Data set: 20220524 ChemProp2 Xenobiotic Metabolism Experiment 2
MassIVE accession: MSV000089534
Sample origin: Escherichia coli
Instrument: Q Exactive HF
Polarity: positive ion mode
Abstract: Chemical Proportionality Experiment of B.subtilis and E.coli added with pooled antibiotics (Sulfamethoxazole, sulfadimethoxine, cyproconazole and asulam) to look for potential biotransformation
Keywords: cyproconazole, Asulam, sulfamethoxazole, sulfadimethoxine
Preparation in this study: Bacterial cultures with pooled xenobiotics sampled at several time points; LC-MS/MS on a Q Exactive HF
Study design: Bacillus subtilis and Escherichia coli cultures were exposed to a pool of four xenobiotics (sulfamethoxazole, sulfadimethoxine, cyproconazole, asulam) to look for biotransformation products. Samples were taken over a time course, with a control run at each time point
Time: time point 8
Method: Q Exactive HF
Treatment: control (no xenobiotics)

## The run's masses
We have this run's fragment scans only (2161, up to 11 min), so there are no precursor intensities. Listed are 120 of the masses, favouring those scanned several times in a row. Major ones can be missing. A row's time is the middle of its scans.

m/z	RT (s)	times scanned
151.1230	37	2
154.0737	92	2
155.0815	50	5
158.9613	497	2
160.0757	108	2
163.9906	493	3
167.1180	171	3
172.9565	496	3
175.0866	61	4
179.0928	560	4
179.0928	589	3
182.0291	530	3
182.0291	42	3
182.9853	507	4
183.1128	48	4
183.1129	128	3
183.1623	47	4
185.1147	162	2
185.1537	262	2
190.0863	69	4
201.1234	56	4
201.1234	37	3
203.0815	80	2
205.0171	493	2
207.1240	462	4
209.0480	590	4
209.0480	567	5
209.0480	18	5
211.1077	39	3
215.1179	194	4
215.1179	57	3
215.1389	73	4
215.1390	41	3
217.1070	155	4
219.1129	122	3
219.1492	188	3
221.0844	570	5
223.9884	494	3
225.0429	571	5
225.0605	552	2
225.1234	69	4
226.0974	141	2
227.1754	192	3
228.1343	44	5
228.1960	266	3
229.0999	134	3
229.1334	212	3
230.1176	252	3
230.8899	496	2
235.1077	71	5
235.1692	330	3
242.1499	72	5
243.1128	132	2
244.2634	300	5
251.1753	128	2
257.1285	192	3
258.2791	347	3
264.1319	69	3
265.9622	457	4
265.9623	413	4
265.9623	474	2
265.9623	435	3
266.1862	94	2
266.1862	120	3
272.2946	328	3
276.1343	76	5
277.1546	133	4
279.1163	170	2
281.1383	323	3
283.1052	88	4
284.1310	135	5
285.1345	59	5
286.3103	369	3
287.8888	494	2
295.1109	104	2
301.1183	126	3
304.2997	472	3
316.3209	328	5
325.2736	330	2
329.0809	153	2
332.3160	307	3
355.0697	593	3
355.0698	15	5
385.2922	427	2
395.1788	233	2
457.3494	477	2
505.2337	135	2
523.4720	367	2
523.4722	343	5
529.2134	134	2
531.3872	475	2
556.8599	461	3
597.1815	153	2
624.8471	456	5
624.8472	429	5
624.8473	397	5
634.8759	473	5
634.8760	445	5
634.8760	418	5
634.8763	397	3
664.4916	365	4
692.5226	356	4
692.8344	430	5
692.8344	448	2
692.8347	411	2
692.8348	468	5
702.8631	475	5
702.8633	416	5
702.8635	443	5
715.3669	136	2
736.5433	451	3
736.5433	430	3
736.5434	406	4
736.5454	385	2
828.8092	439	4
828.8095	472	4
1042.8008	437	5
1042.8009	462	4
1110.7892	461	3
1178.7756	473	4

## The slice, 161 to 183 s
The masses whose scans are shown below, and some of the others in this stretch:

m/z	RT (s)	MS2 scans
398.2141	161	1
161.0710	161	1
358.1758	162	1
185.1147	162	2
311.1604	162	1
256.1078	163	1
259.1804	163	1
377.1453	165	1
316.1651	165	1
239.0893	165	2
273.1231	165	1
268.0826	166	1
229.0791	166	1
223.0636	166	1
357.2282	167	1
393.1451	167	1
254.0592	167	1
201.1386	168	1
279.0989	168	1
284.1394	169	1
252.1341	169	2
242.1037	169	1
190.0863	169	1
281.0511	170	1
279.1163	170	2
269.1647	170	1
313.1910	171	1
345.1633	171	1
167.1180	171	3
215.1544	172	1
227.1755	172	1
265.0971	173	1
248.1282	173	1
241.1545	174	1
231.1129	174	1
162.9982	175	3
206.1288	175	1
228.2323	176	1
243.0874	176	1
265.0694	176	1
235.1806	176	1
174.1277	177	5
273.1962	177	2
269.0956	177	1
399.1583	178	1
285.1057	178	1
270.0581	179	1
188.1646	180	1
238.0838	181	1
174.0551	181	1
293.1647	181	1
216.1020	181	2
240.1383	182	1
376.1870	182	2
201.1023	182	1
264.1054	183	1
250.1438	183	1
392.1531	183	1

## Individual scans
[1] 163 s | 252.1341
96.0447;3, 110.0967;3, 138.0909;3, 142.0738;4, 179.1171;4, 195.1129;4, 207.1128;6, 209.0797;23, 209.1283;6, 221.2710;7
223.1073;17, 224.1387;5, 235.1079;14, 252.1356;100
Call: Likely formula C12H17N3O3 ([M+H]+, ion C12H18N3O3+).
Peak formulas, by exact mass: 96.0447 C5H6NO+; 110.0967 C7H12N+; 138.0909 C8H12NO+; 179.1171 C10H15N2O+ (loss of C2H3NO2); 195.1129 C10H15N2O2+ (loss of C2H3NO); 207.1128 C11H15N2O2+ (loss of CH3NO); 209.0797 C9H11N3O3+•; 209.1283 C11H17N2O2+ (loss of HNCO); 223.1073 C11H15N2O3+ (loss of CH3N); 224.1387 C11H18N3O2+ (loss of CO); 235.1079 C12H15N2O3+ (loss of NH3); 252.1356 C12H18N3O3+ (precursor)

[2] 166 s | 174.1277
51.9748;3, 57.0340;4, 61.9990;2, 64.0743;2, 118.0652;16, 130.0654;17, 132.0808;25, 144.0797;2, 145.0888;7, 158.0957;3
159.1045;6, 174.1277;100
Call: [M+H]+ of C12H15N, probably 2,2,4-Trimethyl-1,2-dihydroquinoline, CC1=CC(C)(C)Nc2ccccc21.
Candidates for C12H15N [M+H]+, with the chance of each: 0.84 2,2,4-Trimethyl-1,2-dihydroquinoline, CC1=CC(C)(C)Nc2ccccc21; 0.16 something else
Peak formulas, by exact mass: 118.0652 C8H8N+ (loss of C4H8); 130.0654 C9H8N+ (loss of C3H8); 132.0808 C9H10N+ (loss of C3H6); 145.0888 C10H11N+•; 158.0957 C11H12N+ (loss of CH4); 159.1045 C11H13N+•; 174.1277 C12H16N+ (precursor)

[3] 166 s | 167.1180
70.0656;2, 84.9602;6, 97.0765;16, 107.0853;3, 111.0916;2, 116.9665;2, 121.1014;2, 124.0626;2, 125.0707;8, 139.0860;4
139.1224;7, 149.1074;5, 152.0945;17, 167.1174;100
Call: Likely formula C9H14N2O ([M+H]+, ion C9H15N2O+).
Candidates for C9H14N2O [M+H]+, with the chance of each: 0.31 6-ethyl-3-propan-2-yl-1H-pyrazin-2-one, CCc1cnc(C(C)C)c(=O)[nH]1; 0.07 5,6-dimethyl-3-propan-2-yl-1H-pyrazin-2-one, Cc1nc(C(C)C)c(=O)[nH]c1C; 0.62 something else
Peak formulas, by exact mass: 70.0656 C4H8N+ (loss of C5H7NO); 97.0765 C5H9N2+ (loss of C4H6O); 107.0853 C8H11+ (loss of CH4N2O); 111.0916 C6H11N2+ (loss of C3H4O); 125.0707 C6H9N2O+ (loss of C3H6); 139.0860 C7H11N2O+ (loss of C2H4); 139.1224 C8H15N2+ (loss of CO); 149.1074 C9H13N2+ (loss of H2O); 152.0945 C8H12N2O+•; 167.1174 C9H15N2O+ (precursor)

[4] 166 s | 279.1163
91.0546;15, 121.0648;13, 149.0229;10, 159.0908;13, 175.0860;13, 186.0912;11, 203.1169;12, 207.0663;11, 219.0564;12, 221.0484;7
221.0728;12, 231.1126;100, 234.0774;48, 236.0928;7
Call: Likely formula C14H18N2O2S ([M+H]+, ion C14H19N2O2S+). A better scan would help confirm this.
Candidates for C14H18N2O2S [M+H]+, with the chance of each: 0.19 3-benzyl-6-(2-methylsulfanylethyl)piperazine-2,5-dione, CSCCC1NC(=O)C(Cc2ccccc2)NC1=O (in silico); 0.81 something else
Peak formulas, by exact mass: 91.0546 C7H7+; 121.0648 C8H9O+; 175.0860 C10H11N2O+; 186.0912 C12H12NO+ (loss of C2H7NOS); 231.1126 C13H15N2O2+ (loss of CH4S)

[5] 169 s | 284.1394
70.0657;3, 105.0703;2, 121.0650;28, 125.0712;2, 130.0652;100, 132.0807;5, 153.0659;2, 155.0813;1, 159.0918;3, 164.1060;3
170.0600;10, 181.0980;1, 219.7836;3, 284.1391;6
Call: Likely formula C16H17N3O2 ([M+H]+, ion C16H18N3O2+).
Candidates for C16H17N3O2 [M+H]+, with the chance of each: 0.33 cyclo(L-Trp-L-Pro), O=C1NC(Cc2c[nH]c3ccccc23)C(=O)N2CCCC12; 0.67 something else
Peak formulas, by exact mass: 121.0650 C8H9O+; 130.0652 C9H8N+; 132.0807 C9H10N+; 170.0600 C11H8NO+; 284.1391 C16H18N3O2+ (precursor)

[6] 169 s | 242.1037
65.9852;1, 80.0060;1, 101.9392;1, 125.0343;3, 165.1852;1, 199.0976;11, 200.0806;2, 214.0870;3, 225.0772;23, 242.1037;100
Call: Precursor loses NH3 to 225.0772, HNCO to 199.0976.

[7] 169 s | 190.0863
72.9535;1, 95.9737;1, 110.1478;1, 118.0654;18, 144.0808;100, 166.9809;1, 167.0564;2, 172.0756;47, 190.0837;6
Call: [M+H]+ of C11H11NO2; best candidate, uncertain: 2-hydroxy-1-(1H-indol-3-yl)propan-1-one, CC(O)C(=O)c1c[nH]c2ccccc12.
Candidates for C11H11NO2 [M+H]+, with the chance of each: 0.51 2-hydroxy-1-(1H-indol-3-yl)propan-1-one, CC(O)C(=O)c1c[nH]c2ccccc12; 0.49 something else
Peak formulas, by exact mass: 118.0654 C8H8N+ (loss of C3H4O2); 144.0808 C10H10N+ (loss of CH2O2); 172.0756 C11H10NO+ (loss of H2O)

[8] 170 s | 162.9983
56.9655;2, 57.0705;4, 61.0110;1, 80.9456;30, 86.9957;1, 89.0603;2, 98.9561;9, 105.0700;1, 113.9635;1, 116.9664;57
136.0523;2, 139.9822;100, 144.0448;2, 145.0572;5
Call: Reads as inorganic or metal-containing ion.

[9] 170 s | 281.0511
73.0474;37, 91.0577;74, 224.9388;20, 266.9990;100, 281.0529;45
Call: Reads as siloxane background ion.

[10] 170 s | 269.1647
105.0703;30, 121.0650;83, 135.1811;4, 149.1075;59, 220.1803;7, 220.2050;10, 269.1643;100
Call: Composition C17H21N2O+; not identified further.
Peak formulas, by exact mass: 105.0703 C8H9+; 121.0650 C8H9O+; 149.1075 C9H13N2+; 269.1643 C17H21N2O+ (precursor)

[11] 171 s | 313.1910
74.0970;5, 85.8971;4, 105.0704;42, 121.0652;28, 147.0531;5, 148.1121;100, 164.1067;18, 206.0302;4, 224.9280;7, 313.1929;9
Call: Composition C19H25N2O2+; not identified further. Class: Carboxylic acids and derivatives.
Peak formulas, by exact mass: 74.0970 C4H12N+; 105.0704 C8H9+; 121.0652 C8H9O+; 148.1121 C10H14N+; 164.1067 C10H14NO+; 313.1929 C19H25N2O2+ (precursor)

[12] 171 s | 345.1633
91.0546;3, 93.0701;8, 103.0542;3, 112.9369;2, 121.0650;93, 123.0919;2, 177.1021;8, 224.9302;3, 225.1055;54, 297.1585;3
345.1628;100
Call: Composition C19H25N2O2S+; not identified further.
Peak formulas, by exact mass: 93.0701 C7H9+; 121.0650 C8H9O+; 177.1021 C10H13N2O+; 225.1055 C11H17N2OS+; 345.1628 C19H25N2O2S+ (precursor)

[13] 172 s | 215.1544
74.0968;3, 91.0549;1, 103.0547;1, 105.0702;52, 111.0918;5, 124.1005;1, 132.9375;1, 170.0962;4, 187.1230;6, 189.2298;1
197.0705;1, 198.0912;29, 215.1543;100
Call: Composition C14H19N2+; not identified further.
Peak formulas, by exact mass: 74.0968 C4H12N+; 105.0702 C8H9+; 111.0918 C6H11N2+; 170.0962 C12H12N+ (loss of C2H7N); 187.1230 C12H15N2+ (loss of C2H4); 215.1543 C14H19N2+ (precursor)

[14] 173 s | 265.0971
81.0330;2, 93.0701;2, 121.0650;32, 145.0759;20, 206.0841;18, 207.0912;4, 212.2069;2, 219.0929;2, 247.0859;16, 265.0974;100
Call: Ion formula probably C16H13N2O2+.
Candidates for C16H12N2O2 [M+H]+, with the chance of each: 0.46 Perlolyrine, OCc1ccc(-c2nccc3c2[nH]c2ccccc23)o1; 0.06 [2-(9H-pyrido[3,4-b]indol-1-yl)furan-3-yl]methanol, OCc1ccoc1-c1nccc2c1[nH]c1ccccc12; 0.48 something else
Peak formulas, by exact mass: 81.0330 C5H5O+; 121.0650 C8H9O+; 145.0759 C9H9N2+; 206.0841 C14H10N2+•; 207.0912 C14H11N2+ (loss of C2H2O2); 247.0859 C16H11N2O+ (loss of H2O); 265.0974 C16H13N2O2+ (precursor)

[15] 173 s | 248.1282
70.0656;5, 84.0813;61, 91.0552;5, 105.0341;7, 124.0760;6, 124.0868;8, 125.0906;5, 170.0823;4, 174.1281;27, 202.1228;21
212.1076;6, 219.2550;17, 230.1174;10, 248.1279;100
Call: Likely formula C14H17NO3 ([M+H]+, ion C14H18NO3+).
Peak formulas, by exact mass: 70.0656 C4H8N+; 84.0813 C5H10N+; 91.0552 C7H7+; 105.0341 C7H5O+; 124.0760 C7H10NO+; 170.0823 C8H12NO3+ (loss of C6H6); 174.1281 C12H16N+ (loss of C2H2O3); 202.1228 C13H16NO+ (loss of CH2O2); 212.1076 C14H14NO+ (loss of 2 H2O); 230.1174 C14H16NO2+ (loss of H2O); 248.1279 C14H18NO3+ (precursor)

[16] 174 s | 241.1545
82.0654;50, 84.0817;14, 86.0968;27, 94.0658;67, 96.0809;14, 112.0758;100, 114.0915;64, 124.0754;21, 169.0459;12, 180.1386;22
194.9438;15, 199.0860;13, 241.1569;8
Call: Composition C12H21N2O3+; not identified further.
Peak formulas, by exact mass: 82.0654 C5H8N+; 84.0817 C5H10N+; 86.0968 C5H12N+; 94.0658 C6H8N+; 96.0809 C6H10N+; 112.0758 C6H10NO+; 114.0915 C6H12NO+; 124.0754 C7H10NO+; 180.1386 C11H18NO+ (loss of CH3NO2); 241.1569 C12H21N2O3+ (precursor)

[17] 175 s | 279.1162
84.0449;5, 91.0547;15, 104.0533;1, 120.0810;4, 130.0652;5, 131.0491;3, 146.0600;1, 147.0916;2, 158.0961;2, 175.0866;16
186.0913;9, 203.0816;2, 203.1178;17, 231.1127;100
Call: Likely formula C14H18N2O2S ([M+H]+, ion C14H19N2O2S+).
Candidates for C14H18N2O2S [M+H]+, with the chance of each: 0.21 3-benzyl-6-(2-methylsulfanylethyl)piperazine-2,5-dione, CSCCC1NC(=O)C(Cc2ccccc2)NC1=O (in silico); 0.79 something else
Peak formulas, by exact mass: 84.0449 C4H6NO+; 91.0547 C7H7+; 120.0810 C8H10N+; 130.0652 C9H8N+; 175.0866 C10H11N2O+; 186.0913 C12H12NO+ (loss of C2H7NOS); 203.1178 C12H15N2O+ (loss of C2H4OS); 231.1127 C13H15N2O2+ (loss of CH4S)

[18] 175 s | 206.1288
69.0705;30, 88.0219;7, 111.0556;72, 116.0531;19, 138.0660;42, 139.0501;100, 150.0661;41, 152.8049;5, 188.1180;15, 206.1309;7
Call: Likely formula C11H15N3O ([M+H]+, ion C11H16N3O+).
Candidates for C11H15N3O [M+H]+, with the chance of each: 0.24 5-methyl-N-[(E)-pent-3-enyl]pyrazine-2-carboxamide, CC=CCCNC(=O)c1cnc(C)cn1; 0.04 N-(1-cyclopropylethyl)-5-methylpyrazine-2-carboxamide, Cc1cnc(C(=O)NC(C)C2CC2)cn1; 0.72 something else
Peak formulas, by exact mass: 69.0705 C5H9+; 111.0556 C5H7N2O+ (loss of C6H9N); 138.0660 C6H8N3O+ (loss of C5H8); 150.0661 C7H8N3O+ (loss of C4H8); 188.1180 C11H14N3+ (loss of H2O); 206.1309 C11H16N3O+ (precursor)

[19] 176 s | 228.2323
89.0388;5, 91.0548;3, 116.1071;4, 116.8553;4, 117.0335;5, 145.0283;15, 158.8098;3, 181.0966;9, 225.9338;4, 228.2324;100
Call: Composition C14H30NO+; not identified further. A better scan would help confirm this.

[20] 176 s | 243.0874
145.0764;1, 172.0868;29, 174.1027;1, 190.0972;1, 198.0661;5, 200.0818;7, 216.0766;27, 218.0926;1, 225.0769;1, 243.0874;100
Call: C12H10N4O2, seen as [M+H]+. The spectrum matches lumichrome, Cc1cc2nc3[nH]c(=O)[nH]c(=O)c3nc2cc1C (MSI level 2).
Peak formulas, by exact mass: 172.0868 C10H10N3+ (loss of C2HNO2); 198.0661 C11H8N3O+ (loss of CH3NO); 200.0818 C11H10N3O+ (loss of HNCO); 216.0766 C11H10N3O2+ (loss of HCN); 243.0874 C12H11N4O2+ (precursor)

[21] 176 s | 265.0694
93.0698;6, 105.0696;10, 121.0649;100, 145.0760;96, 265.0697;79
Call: Elutes with scan 20, and together they fit one molecule, C12H10N4O2, as [M+H]+ there and [M+Na]+ here. [M+Na]+ of C12H10N4O2, probably lumichrome, Cc1cc2nc3[nH]c(=O)[nH]c(=O)c3nc2cc1C. Another ion of the same compound would help confirm this.
Peak formulas, by exact mass: 105.0696 C8H9+; 121.0649 C8H9O+; 145.0760 C9H9N2+; 265.0697 C12H10N4NaO2+ (precursor)

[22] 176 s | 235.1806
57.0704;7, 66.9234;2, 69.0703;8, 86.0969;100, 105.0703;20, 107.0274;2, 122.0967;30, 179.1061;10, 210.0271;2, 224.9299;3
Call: Likely formula C14H22N2O ([M+H]+, ion C14H23N2O+).
Peak formulas, by exact mass: 57.0704 C4H9+; 69.0703 C5H9+; 86.0969 C5H12N+; 105.0703 C8H9+; 122.0967 C8H12N+

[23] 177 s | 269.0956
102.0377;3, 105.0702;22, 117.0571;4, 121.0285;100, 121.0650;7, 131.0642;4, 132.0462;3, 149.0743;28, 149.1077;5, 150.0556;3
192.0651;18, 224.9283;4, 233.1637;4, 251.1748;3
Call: Composition C12H17N2O3S+; not identified further.
Peak formulas, by exact mass: 105.0702 C8H9+; 121.0285 C7H5O2+; 121.0650 C8H9O+; 131.0642 C5H11N2S+; 149.0743 C5H13N2OS+; 149.1077 C9H13N2+; 192.0651 C10H10NO3+ (loss of C2H7NS)

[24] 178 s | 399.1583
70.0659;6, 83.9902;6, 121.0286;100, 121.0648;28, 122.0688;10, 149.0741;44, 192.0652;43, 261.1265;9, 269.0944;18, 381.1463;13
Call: Likely formula C18H26N2O6S ([M+H]+, ion C18H27N2O6S+).
Candidates for C18H26N2O6S [M+H]+, with the chance of each: 0.10 CC(C)(CO)C(O)C(=O)NCCC(=O)NCCSC(=O)c1ccc(O)cc1 (in silico); 0.06 CC(C)(CO)C(O)C(=O)NCCC(=O)NCCSC(=O)c1ccccc1O (in silico); 0.84 something else
Peak formulas, by exact mass: 70.0659 C4H8N+; 83.9902 C3H2NS+; 121.0286 C7H5O2+; 121.0648 C8H9O+; 149.0741 C5H13N2OS+; 192.0652 C10H10NO3+; 261.1265 C11H21N2O3S+

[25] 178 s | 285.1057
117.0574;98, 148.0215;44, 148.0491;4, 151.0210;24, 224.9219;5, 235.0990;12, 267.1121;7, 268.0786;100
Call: Likely formula C16H16N2OS ([M+H]+, ion C16H17N2OS+).
Peak formulas, by exact mass: 117.0574 C8H7N+•; 148.0215 C8H6NS+; 151.0210 C8H7OS+; 235.0990 C16H13NO+•; 268.0786 C16H14NOS+ (loss of NH3)

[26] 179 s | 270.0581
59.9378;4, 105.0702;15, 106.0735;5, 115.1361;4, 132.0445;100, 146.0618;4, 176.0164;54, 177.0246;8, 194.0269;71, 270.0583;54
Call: Likely formula C15H11NO2S ([M+H]+, ion C15H12NO2S+).
Candidates for C15H11NO2S [M+H]+, with the chance of each: 0.15 1-(4-hydroxyphenyl)sulfanylisoquinolin-7-ol, Oc1ccc(Sc2nccc3ccc(O)cc23)cc1; 0.85 something else
Peak formulas, by exact mass: 132.0445 C8H6NO+; 176.0164 C9H6NOS+ (loss of C6H6O); 194.0269 C9H8NO2S+ (loss of C6H4); 270.0583 C15H12NO2S+ (precursor)

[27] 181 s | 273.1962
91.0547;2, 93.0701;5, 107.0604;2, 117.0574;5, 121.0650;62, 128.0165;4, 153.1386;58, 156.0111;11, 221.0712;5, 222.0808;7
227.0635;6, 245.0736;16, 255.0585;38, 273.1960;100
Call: Ion formula probably C17H25N2O+.
Peak formulas, by exact mass: 93.0701 C7H9+; 121.0650 C8H9O+; 153.1386 C9H17N2+; 273.1960 C17H25N2O+ (precursor)

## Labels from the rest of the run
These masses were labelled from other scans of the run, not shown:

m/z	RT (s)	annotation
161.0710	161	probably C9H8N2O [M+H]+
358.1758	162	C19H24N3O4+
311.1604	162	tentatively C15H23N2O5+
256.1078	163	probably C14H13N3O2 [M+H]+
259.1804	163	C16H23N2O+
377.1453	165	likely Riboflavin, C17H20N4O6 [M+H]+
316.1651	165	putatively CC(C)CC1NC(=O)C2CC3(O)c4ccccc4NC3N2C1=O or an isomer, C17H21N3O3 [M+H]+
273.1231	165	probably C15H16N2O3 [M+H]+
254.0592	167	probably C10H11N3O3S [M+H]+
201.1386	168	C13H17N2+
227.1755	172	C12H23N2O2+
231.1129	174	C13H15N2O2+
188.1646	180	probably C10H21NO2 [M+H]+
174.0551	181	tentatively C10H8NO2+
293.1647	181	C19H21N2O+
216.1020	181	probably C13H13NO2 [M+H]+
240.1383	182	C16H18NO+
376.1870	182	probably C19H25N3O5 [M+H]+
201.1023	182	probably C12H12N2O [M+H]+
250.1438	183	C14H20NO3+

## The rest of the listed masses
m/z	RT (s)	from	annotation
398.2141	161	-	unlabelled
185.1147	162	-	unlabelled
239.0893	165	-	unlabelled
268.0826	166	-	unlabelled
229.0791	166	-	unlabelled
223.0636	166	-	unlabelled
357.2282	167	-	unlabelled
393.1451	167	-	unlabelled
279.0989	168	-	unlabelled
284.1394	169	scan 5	probably C16H17N3O2 [M+H]+
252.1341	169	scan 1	probably C12H17N3O3 [M+H]+
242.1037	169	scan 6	unlabelled
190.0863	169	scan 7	tentatively 2-hydroxy-1-(1H-indol-3-yl)propan-1-one, C11H11NO2 [M+H]+
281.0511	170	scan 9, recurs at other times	probably a siloxane background ion (perhaps background, or a peak's tail)
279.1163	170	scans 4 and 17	probably C14H18N2O2S [M+H]+
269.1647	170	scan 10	C17H21N2O+
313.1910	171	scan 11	C19H25N2O2+
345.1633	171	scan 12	C19H25N2O2S+
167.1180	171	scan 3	probably C9H14N2O [M+H]+
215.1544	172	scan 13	C14H19N2+
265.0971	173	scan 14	tentatively C16H13N2O2+
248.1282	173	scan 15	probably C14H17NO3 [M+H]+
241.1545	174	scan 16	C12H21N2O3+
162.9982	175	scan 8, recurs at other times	probably an inorganic or metal-containing ion (perhaps background, or a peak's tail)
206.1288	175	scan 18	probably C11H15N3O [M+H]+
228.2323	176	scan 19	probably C14H30NO+
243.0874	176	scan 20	putatively lumichrome, C12H10N4O2 [M+H]+
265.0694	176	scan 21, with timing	probably [M+Na]+ of the molecule that gives 243.0874 (putatively lumichrome)
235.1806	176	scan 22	probably C14H22N2O [M+H]+
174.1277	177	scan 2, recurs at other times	likely 2,2,4-Trimethyl-1,2-dihydroquinoline, C12H15N [M+H]+, usually a lab contaminant (perhaps background, or a peak's tail)
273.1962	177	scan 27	tentatively C17H25N2O+
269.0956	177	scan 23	C12H17N2O3S+
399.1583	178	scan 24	probably C18H26N2O6S [M+H]+
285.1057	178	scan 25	probably C16H16N2OS [M+H]+
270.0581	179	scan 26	probably C15H11NO2S [M+H]+
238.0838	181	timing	probably [M+Na]+ of the molecule that gives 216.1020 (C13H13NO2)
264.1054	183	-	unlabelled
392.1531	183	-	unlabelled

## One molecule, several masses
- At 176 s, 2 masses probably come from one molecule, putatively lumichrome (C12H10N4O2): 243.0874 [M+H]+ and 265.0694 [M+Na]+.
- At 181 s, 2 masses probably come from one molecule, C13H13NO2: 216.1020 [M+H]+ and 238.0838 [M+Na]+.